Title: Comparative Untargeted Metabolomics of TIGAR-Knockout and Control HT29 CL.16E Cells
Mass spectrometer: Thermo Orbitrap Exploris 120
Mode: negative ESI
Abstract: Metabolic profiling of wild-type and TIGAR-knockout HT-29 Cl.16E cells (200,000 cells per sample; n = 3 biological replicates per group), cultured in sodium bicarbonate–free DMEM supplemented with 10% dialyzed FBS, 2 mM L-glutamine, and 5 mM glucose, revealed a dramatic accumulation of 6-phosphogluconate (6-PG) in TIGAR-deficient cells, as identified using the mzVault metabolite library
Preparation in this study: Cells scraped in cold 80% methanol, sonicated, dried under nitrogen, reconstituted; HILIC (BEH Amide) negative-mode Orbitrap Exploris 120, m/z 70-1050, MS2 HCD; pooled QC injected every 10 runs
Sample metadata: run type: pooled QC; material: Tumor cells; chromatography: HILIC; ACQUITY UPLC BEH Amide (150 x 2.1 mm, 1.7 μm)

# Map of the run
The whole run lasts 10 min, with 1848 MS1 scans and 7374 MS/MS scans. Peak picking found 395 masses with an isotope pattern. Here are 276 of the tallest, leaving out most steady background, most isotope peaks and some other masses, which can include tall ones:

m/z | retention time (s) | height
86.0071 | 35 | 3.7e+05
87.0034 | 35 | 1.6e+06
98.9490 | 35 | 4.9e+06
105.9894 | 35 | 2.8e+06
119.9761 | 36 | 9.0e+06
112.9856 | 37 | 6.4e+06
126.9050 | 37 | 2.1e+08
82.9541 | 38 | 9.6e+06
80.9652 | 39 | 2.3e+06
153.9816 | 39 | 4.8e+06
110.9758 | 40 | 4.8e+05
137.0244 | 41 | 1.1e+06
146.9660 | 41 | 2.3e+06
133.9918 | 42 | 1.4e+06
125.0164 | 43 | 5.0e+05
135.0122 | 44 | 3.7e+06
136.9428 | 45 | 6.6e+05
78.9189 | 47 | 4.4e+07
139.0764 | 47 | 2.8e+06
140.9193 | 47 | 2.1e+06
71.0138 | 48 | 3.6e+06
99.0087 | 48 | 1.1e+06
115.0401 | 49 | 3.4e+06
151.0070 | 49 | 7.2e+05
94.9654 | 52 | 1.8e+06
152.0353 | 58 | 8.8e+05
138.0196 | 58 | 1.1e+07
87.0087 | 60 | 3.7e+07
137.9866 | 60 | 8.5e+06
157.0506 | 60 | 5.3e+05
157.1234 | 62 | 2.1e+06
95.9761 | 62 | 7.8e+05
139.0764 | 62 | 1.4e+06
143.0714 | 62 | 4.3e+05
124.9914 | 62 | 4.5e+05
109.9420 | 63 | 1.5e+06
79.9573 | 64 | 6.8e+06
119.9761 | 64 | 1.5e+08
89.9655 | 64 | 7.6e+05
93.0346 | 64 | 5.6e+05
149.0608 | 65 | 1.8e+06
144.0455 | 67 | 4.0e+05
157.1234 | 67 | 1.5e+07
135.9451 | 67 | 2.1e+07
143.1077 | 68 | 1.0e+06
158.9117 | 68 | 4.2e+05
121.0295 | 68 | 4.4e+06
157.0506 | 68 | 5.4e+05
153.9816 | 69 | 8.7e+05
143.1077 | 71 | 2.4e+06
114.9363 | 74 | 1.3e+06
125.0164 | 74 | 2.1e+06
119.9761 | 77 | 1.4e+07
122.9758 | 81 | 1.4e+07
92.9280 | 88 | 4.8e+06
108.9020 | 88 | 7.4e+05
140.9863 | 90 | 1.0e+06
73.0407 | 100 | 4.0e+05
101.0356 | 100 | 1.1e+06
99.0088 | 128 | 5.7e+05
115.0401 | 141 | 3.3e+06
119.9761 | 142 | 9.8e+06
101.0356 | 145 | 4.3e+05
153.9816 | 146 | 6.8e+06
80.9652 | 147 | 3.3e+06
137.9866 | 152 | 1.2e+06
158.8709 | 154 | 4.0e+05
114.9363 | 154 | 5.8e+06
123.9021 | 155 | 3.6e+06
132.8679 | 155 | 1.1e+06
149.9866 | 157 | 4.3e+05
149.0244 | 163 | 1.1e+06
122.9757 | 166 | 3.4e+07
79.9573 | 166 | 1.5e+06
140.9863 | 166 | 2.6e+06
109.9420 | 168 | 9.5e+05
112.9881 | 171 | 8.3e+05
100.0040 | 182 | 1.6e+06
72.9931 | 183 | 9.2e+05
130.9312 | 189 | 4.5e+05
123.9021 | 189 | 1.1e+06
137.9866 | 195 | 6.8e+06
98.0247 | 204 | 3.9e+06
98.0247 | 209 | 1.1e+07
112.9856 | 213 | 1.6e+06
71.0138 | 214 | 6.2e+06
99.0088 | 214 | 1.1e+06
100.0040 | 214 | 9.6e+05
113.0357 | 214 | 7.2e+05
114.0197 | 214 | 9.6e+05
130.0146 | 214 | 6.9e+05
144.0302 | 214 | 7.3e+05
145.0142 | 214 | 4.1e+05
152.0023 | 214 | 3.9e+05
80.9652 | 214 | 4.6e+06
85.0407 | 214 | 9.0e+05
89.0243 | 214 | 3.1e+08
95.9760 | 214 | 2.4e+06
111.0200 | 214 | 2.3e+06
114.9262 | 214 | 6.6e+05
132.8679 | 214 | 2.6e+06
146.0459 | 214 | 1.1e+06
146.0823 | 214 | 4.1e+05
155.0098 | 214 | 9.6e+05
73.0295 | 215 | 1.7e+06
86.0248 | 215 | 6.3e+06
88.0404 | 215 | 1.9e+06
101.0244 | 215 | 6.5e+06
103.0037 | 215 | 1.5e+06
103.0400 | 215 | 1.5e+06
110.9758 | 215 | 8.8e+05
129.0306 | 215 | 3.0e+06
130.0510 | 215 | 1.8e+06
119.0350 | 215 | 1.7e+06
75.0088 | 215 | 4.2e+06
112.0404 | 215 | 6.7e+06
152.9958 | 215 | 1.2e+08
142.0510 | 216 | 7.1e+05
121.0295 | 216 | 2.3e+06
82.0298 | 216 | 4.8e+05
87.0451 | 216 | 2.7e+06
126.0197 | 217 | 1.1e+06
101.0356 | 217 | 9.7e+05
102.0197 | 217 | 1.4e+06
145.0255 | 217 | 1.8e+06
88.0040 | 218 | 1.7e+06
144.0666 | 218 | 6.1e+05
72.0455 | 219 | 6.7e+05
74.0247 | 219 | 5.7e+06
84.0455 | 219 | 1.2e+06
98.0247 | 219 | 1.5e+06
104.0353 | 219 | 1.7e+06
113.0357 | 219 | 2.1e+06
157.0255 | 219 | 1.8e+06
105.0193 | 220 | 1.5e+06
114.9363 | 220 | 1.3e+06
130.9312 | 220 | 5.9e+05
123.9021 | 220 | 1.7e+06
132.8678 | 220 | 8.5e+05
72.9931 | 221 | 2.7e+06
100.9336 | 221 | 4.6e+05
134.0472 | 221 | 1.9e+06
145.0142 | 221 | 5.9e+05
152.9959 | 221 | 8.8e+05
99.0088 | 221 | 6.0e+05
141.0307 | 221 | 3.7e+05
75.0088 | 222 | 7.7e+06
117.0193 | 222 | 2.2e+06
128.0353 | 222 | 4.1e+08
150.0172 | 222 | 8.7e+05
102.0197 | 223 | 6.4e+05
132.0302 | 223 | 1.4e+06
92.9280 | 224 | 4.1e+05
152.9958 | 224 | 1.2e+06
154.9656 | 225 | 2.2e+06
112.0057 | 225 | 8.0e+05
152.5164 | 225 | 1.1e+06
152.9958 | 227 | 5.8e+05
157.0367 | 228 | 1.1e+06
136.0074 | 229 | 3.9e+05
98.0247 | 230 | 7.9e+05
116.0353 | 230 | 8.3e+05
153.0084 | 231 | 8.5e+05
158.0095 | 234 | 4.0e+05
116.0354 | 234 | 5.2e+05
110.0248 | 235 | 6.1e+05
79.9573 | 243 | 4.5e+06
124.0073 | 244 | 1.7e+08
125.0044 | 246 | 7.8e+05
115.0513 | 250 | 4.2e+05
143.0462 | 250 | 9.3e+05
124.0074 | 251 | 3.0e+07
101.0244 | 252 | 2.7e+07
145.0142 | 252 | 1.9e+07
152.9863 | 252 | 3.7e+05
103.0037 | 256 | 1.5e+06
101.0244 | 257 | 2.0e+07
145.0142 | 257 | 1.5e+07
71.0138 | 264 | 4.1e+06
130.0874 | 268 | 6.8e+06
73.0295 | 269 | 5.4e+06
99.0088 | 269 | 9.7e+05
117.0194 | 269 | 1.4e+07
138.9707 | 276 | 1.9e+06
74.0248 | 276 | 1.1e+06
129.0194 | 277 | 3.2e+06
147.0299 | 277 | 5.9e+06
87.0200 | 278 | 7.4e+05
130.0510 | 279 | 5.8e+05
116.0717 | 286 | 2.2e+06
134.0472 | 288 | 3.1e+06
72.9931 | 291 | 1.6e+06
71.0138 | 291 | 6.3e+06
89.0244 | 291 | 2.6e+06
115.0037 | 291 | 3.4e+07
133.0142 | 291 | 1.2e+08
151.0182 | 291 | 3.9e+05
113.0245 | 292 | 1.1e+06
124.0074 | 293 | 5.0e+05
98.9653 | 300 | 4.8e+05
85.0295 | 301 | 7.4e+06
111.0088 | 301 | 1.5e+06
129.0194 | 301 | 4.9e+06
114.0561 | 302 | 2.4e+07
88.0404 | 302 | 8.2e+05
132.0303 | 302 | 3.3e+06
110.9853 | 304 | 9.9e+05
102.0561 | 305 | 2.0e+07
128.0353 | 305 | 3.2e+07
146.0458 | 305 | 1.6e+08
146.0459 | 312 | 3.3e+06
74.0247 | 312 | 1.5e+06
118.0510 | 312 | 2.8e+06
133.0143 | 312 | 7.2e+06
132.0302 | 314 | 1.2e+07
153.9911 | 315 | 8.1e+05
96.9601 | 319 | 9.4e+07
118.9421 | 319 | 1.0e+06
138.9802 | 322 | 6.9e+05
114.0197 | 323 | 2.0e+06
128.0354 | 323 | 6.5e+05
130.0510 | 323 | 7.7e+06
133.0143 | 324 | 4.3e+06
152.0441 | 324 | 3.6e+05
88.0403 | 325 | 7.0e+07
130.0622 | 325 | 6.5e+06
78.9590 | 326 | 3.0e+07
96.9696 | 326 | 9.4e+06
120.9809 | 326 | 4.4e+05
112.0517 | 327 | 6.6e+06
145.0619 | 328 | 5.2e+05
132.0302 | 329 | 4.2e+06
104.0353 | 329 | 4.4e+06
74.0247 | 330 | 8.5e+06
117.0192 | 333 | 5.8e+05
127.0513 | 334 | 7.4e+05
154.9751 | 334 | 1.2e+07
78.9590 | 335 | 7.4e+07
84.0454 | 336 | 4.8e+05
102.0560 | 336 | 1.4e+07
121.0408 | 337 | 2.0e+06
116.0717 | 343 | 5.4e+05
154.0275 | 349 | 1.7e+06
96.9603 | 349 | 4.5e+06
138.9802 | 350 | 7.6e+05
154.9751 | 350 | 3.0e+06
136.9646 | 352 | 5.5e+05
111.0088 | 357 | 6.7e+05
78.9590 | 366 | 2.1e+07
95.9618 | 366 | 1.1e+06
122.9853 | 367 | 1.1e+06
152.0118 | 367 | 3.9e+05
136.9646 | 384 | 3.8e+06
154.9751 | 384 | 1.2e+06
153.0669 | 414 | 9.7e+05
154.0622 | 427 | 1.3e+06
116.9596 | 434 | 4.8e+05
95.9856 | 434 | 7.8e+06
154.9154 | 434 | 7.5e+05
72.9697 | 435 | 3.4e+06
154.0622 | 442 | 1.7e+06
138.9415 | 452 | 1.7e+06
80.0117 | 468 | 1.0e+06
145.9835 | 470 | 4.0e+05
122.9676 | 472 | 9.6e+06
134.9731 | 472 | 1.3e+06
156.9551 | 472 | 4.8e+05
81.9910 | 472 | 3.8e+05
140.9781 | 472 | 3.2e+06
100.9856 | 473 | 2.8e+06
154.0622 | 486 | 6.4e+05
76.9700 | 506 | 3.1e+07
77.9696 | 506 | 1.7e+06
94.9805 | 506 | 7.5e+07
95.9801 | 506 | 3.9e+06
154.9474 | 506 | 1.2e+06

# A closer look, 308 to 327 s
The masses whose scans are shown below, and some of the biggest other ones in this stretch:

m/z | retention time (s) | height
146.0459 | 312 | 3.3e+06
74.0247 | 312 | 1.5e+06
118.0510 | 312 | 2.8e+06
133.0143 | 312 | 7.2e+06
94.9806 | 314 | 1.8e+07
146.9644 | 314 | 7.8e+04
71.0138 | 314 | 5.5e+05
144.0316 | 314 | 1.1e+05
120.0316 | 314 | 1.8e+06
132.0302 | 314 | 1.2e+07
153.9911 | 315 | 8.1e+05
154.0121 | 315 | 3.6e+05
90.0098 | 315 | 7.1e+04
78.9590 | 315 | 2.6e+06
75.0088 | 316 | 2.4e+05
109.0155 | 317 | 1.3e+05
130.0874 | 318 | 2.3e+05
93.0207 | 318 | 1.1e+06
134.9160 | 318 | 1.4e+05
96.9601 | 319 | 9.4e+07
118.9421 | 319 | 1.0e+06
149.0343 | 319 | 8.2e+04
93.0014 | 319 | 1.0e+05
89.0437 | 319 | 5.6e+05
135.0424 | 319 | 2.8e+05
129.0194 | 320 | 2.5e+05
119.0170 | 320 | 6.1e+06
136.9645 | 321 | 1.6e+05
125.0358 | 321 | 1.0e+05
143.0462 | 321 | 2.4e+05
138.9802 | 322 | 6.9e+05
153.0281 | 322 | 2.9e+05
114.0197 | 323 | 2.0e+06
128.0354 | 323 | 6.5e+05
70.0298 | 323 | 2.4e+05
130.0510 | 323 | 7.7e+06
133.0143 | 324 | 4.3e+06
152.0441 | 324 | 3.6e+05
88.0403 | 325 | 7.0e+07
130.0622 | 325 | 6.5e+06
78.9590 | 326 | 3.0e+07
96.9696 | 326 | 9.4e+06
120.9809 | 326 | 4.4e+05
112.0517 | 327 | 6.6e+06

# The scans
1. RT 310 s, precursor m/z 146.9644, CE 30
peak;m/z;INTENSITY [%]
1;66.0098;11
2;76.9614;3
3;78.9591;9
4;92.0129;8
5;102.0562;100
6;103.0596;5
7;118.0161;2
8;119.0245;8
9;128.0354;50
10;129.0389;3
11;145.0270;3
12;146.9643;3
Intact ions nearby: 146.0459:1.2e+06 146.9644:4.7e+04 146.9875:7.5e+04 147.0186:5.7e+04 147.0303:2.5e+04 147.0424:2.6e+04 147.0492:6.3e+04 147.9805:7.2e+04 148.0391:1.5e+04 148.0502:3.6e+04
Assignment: Not annotated. The spectrum may be mixed.

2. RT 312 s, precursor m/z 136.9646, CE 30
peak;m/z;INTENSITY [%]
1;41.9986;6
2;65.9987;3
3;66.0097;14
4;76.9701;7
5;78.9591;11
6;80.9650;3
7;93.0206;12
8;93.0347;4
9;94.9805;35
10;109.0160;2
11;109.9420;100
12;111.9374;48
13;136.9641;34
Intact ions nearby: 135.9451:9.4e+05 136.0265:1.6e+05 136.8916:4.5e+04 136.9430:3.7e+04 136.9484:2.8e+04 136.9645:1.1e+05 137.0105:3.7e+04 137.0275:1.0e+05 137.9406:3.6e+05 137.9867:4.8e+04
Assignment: Reads as inorganic or metal-containing ion. The spectrum may be mixed.

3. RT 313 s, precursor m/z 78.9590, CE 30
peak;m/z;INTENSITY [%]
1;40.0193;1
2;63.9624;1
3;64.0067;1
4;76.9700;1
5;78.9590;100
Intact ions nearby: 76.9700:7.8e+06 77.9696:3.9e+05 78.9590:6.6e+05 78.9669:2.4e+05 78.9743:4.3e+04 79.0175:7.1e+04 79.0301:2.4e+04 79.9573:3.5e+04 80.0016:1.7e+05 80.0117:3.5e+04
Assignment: Tentative composition O3P-. May be an in-source fragment.

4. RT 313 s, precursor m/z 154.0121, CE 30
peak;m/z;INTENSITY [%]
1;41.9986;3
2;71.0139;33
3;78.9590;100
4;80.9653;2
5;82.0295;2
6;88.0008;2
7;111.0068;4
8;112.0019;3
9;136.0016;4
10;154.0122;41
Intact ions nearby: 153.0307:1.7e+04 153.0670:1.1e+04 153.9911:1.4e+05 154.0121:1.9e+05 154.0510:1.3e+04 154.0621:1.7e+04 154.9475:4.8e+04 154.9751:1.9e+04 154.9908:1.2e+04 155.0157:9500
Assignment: Ion formula C4H5NNaO4-; adduct and structure open. Another ion of the same compound would help confirm this. Much of the strong signal is not assigned to this ion.

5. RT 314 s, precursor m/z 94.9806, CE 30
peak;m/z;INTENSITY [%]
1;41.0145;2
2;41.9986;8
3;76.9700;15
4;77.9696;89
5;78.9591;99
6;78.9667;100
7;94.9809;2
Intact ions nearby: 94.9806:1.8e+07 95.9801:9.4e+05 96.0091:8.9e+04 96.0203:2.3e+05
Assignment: Reads as inorganic or metal-containing ion.

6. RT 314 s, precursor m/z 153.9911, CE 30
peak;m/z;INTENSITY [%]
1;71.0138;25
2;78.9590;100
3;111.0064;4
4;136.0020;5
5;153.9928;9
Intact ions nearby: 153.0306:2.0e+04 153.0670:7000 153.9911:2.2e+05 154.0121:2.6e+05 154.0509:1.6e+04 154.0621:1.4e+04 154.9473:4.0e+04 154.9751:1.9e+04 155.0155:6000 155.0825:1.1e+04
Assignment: C2H5NO5P-; most likely C2H6NO5P as [M-H]-. No structure assigned.
Structure candidates for C2H6NO5P [M-H]-, most likely first:
  Phosphonoacetohydroxamic acid, O=C(CP(=O)(O)O)NO, p=0.46
  2-(phosphonoamino)acetic acid, O=C(O)CNP(=O)(O)O, p=0.06
  phosphono 2-aminoacetate, NCC(=O)OP(=O)(O)O, p=0.05
  (2-amino-2-oxoethyl) dihydrogen phosphate, NC(=O)COP(=O)(O)O, p=0.04
  not listed, p=0.39
Annotated peaks:
  m/z 153.9928 C2H5NO5P- (precursor)
  m/z 78.9590 O3P-

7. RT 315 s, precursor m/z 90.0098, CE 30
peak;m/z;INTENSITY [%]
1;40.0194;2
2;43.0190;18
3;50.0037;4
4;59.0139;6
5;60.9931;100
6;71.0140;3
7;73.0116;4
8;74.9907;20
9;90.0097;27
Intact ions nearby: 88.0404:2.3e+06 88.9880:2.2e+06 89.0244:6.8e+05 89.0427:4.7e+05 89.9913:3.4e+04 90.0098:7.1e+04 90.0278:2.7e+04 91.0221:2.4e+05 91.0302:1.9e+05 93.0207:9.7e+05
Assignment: Unassigned. The spectrum may be mixed.

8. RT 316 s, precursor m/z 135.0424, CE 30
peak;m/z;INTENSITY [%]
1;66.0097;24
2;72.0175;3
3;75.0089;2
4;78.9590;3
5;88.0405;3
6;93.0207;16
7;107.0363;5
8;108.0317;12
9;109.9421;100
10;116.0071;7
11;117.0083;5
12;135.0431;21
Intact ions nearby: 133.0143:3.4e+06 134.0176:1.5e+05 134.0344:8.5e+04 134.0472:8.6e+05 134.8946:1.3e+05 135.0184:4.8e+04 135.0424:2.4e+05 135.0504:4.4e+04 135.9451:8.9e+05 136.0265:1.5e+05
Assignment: Tentative composition C4H3N6-. The call may need more than this one scan. The spectrum may be mixed.

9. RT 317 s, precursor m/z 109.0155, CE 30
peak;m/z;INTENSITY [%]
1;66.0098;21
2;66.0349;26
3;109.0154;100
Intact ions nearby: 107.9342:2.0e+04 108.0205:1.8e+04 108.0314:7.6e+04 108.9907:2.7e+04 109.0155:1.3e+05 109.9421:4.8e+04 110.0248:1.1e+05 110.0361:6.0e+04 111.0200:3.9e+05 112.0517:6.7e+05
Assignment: C3HN4O-; most likely C3H2N4O as [M-H]-. No structure assigned.

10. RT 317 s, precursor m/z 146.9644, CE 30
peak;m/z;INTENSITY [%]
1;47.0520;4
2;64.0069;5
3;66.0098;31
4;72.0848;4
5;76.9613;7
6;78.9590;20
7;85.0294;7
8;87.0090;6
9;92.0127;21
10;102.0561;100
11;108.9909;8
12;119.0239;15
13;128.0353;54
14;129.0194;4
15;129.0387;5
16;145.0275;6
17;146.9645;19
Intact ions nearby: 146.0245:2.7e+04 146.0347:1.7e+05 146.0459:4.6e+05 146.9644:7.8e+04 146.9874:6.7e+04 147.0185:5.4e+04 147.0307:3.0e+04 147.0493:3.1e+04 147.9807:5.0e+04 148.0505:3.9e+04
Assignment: No confident match or formula. The spectrum may be mixed.

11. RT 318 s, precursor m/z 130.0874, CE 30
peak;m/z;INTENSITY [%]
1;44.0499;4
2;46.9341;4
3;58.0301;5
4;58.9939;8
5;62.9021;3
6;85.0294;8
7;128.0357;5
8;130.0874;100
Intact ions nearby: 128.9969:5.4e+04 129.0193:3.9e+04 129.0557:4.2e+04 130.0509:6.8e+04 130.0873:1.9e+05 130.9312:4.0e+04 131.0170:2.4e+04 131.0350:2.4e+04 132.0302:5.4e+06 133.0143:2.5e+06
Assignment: Ion formula C6H12NO2-; adduct and structure open.

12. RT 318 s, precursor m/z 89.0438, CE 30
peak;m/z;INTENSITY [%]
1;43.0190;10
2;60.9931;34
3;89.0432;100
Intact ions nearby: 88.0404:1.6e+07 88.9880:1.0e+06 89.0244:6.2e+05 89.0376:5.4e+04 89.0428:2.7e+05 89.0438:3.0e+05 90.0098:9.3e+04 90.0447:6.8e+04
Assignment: Tentative composition C3H6NO2-. What was isolated is the M+1 isotope of that ion. The spectrum may be mixed.

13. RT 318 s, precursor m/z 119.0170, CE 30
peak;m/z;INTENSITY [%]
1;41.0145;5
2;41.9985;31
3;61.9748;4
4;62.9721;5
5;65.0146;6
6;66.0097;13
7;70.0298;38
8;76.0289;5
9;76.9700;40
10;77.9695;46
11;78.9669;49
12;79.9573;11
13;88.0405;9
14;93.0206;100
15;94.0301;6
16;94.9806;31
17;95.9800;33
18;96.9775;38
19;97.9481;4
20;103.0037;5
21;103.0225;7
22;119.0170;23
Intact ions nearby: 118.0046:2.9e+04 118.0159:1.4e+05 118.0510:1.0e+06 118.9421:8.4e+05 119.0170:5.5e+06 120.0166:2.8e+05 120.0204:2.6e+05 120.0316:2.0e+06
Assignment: Mass differences fit C3H6 to 76.9700.

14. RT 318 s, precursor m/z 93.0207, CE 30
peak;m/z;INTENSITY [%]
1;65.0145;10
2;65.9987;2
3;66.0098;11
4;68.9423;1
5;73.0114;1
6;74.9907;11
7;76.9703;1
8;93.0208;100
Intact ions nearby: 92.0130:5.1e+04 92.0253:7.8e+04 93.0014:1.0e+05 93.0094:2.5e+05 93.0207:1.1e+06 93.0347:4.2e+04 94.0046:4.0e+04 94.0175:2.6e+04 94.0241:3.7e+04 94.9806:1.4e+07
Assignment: C3HN4-; most likely C3H2N4 as [M-H]-. No structure assigned.

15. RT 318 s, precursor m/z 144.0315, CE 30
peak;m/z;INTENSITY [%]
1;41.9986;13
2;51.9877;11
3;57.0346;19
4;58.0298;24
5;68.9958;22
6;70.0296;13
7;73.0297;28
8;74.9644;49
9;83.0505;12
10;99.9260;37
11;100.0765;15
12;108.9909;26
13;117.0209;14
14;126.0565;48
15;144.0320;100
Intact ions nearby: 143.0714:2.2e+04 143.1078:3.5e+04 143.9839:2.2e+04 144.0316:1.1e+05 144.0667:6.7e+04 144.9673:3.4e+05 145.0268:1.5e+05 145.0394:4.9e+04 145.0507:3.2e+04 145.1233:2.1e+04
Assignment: Tentative composition C6H2N5-. The call may need more than this one scan. The spectrum may be mixed.

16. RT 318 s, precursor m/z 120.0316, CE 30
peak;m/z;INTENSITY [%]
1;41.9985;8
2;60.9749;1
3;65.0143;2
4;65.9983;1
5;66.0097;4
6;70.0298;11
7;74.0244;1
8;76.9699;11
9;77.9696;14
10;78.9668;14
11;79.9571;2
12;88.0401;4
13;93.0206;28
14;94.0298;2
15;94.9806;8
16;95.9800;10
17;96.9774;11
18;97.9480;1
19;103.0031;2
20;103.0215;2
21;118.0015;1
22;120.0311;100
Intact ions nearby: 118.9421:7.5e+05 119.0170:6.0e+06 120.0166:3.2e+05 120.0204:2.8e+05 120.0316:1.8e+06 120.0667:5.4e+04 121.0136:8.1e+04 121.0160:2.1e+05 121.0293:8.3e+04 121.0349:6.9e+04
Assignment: Ion formula C4H2N5-; adduct and structure open.

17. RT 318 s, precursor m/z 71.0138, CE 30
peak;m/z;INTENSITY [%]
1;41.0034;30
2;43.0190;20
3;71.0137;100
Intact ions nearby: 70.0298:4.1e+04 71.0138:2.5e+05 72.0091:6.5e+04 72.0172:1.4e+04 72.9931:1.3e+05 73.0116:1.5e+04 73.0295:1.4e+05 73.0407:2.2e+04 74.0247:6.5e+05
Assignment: C3H3O2-; most likely C3H4O2 as [M-H]-. No structure assigned.
Structure candidates for C3H4O2 [M-H]-, most likely first:
  Acrylic acid, C=CC(=O)O, p=0.36
  not listed, p=0.64
Annotated peaks:
  m/z 71.0137 C3H3O2- (precursor)
  m/z 43.0190 C2H3O-
  m/z 41.0034 C2HO-

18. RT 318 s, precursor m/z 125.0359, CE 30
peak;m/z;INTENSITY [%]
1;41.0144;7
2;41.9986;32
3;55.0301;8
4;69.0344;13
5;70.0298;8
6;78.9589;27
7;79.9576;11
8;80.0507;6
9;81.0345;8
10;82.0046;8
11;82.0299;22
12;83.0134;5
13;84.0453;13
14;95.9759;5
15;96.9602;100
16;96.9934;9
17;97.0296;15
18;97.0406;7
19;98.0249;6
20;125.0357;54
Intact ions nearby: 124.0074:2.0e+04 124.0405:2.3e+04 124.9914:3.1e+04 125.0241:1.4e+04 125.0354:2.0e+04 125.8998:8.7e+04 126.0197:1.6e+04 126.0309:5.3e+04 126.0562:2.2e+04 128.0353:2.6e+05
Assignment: Ion formula C5H5N2O2-; adduct and structure open. The spectrum may be mixed.

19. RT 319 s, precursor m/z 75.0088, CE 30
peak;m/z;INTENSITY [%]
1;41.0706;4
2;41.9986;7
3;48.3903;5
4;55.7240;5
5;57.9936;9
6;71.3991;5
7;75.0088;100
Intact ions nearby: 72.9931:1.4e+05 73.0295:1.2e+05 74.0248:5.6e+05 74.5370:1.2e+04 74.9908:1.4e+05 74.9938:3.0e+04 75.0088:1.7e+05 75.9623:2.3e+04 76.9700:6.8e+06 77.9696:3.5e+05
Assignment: Tentative composition C2H3O3-. The spectrum may be mixed.

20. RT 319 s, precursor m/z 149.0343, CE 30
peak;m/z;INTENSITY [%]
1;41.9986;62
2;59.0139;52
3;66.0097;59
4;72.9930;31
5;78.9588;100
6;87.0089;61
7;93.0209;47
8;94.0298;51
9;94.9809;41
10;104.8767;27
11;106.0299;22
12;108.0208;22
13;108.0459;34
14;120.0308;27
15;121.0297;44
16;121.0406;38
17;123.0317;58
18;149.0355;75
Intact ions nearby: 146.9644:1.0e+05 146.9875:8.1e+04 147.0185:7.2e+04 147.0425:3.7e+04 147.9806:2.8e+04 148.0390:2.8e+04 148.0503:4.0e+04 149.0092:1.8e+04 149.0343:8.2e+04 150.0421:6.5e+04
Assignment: By mass alone: 94.0298 C5H4NO-, 87.0089 C3H3O3-, 72.9930 C2HO3-, 59.0139 C2H3O2-.

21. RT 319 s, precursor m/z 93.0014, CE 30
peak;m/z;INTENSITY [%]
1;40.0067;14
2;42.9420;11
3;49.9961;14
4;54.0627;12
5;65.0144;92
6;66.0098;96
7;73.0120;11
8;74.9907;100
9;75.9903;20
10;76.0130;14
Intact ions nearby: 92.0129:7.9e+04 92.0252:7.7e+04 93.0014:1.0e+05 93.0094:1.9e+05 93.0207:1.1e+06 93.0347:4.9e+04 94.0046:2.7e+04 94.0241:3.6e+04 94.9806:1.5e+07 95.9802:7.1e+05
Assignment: Mass differences fit H2O to 74.9907. The spectrum may be mixed.

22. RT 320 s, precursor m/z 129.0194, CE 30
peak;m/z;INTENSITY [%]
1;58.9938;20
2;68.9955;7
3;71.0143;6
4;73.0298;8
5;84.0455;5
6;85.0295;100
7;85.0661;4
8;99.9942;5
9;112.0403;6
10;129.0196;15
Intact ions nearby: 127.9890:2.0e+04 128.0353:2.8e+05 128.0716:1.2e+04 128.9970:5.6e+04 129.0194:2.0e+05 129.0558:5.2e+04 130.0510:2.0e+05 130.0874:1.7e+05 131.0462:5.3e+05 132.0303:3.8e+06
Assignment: Tentative composition C5H5O4-. Another ion of the same compound would help confirm this.
Annotated peaks:
  m/z 129.0196 C5H5O4- (precursor)
  m/z 85.0295 C4H5O2-
  m/z 73.0298 C3H5O2-
  m/z 71.0143 C3H3O2-

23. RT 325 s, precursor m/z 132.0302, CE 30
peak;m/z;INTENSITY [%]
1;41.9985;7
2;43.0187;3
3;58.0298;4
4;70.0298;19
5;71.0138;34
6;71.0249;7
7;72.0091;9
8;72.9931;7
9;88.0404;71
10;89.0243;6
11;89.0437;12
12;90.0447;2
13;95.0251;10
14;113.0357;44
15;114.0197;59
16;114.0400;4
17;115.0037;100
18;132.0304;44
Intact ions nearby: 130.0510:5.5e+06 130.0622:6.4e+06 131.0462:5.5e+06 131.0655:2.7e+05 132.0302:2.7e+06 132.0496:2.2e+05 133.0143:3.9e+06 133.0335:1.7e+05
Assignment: Ion formula C4H6NO4-; adduct and structure open. Likely class: Carboxylic acids and derivatives.
Annotated peaks:
  m/z 132.0304 C4H6NO4- (precursor)
  m/z 115.0037 C4H3O4-
  m/z 114.0197 C4H4NO3-
  m/z 89.0243 C3H5O3-
  m/z 88.0404 C3H6NO2-
  m/z 72.9931 C2HO3-
  m/z 72.0091 C2H2NO2-
  m/z 71.0138 C3H3O2-
  m/z 70.0298 C3H4NO-
  m/z 41.9985 CNO-

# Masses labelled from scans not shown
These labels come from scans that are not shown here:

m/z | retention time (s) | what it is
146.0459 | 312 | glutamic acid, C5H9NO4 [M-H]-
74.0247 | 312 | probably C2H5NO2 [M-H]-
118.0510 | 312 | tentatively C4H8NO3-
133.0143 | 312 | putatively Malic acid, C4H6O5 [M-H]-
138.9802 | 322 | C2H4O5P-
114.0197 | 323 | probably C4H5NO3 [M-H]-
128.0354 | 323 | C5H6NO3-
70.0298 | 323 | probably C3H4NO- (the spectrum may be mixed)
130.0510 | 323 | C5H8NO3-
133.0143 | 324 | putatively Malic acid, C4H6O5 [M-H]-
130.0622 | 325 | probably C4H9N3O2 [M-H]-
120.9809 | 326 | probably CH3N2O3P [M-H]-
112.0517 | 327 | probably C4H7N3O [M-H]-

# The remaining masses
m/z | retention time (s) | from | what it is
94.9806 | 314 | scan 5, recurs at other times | probably an inorganic or metal-containing ion (perhaps background, or a peak's tail)
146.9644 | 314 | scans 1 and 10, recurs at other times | unlabelled (perhaps background, or a peak's tail)
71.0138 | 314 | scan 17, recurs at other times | probably C3H4O2 [M-H]- (perhaps background, or a peak's tail)
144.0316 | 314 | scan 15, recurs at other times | tentatively C6H2N5- (the spectrum may be mixed) (perhaps background, or a peak's tail)
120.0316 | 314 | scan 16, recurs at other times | probably C4H2N5- (perhaps background, or a peak's tail)
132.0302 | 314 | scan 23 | C4H6NO4-
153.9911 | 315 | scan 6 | probably C2H6NO5P [M-H]-
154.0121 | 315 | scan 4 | probably C4H5NNaO4- (the spectrum may be mixed)
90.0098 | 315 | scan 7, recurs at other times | unlabelled (perhaps background, or a peak's tail)
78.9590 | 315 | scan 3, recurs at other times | tentatively O3P- (perhaps background, or a peak's tail)
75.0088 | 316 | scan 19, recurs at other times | tentatively C2H3O3- (the spectrum may be mixed) (perhaps background, or a peak's tail)
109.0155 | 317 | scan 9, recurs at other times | probably C3H2N4O [M-H]- (perhaps background, or a peak's tail)
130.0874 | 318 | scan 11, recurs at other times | probably C6H12NO2- (perhaps background, or a peak's tail)
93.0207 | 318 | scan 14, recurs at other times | probably C3H2N4 [M-H]- (perhaps background, or a peak's tail)
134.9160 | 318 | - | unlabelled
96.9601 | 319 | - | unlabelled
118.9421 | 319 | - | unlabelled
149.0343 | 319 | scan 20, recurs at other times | unlabelled (perhaps background, or a peak's tail)
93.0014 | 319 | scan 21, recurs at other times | unlabelled (perhaps background, or a peak's tail)
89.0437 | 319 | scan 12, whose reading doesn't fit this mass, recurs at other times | unlabelled (perhaps background, or a peak's tail)
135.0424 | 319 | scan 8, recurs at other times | tentatively C4H3N6- (the spectrum may be mixed) (perhaps background, or a peak's tail)
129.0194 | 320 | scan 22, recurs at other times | tentatively C5H5O4- (perhaps background, or a peak's tail)
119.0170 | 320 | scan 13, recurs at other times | unlabelled (perhaps background, or a peak's tail)
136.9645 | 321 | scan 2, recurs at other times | probably an inorganic or metal-containing ion (perhaps background, or a peak's tail)
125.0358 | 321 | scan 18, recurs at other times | probably C5H5N2O2- (the spectrum may be mixed) (perhaps background, or a peak's tail)
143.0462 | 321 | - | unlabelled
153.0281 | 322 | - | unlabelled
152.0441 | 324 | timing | probably [M+Na-2H]- of the molecule that gives 130.0622 (C4H9N3O2)
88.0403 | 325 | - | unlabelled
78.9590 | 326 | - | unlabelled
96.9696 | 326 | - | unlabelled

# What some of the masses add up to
- At 325 s, 2 masses probably come from one molecule, C4H9N3O2: 130.0622 [M-H]- and 152.0441 [M+Na-2H]-.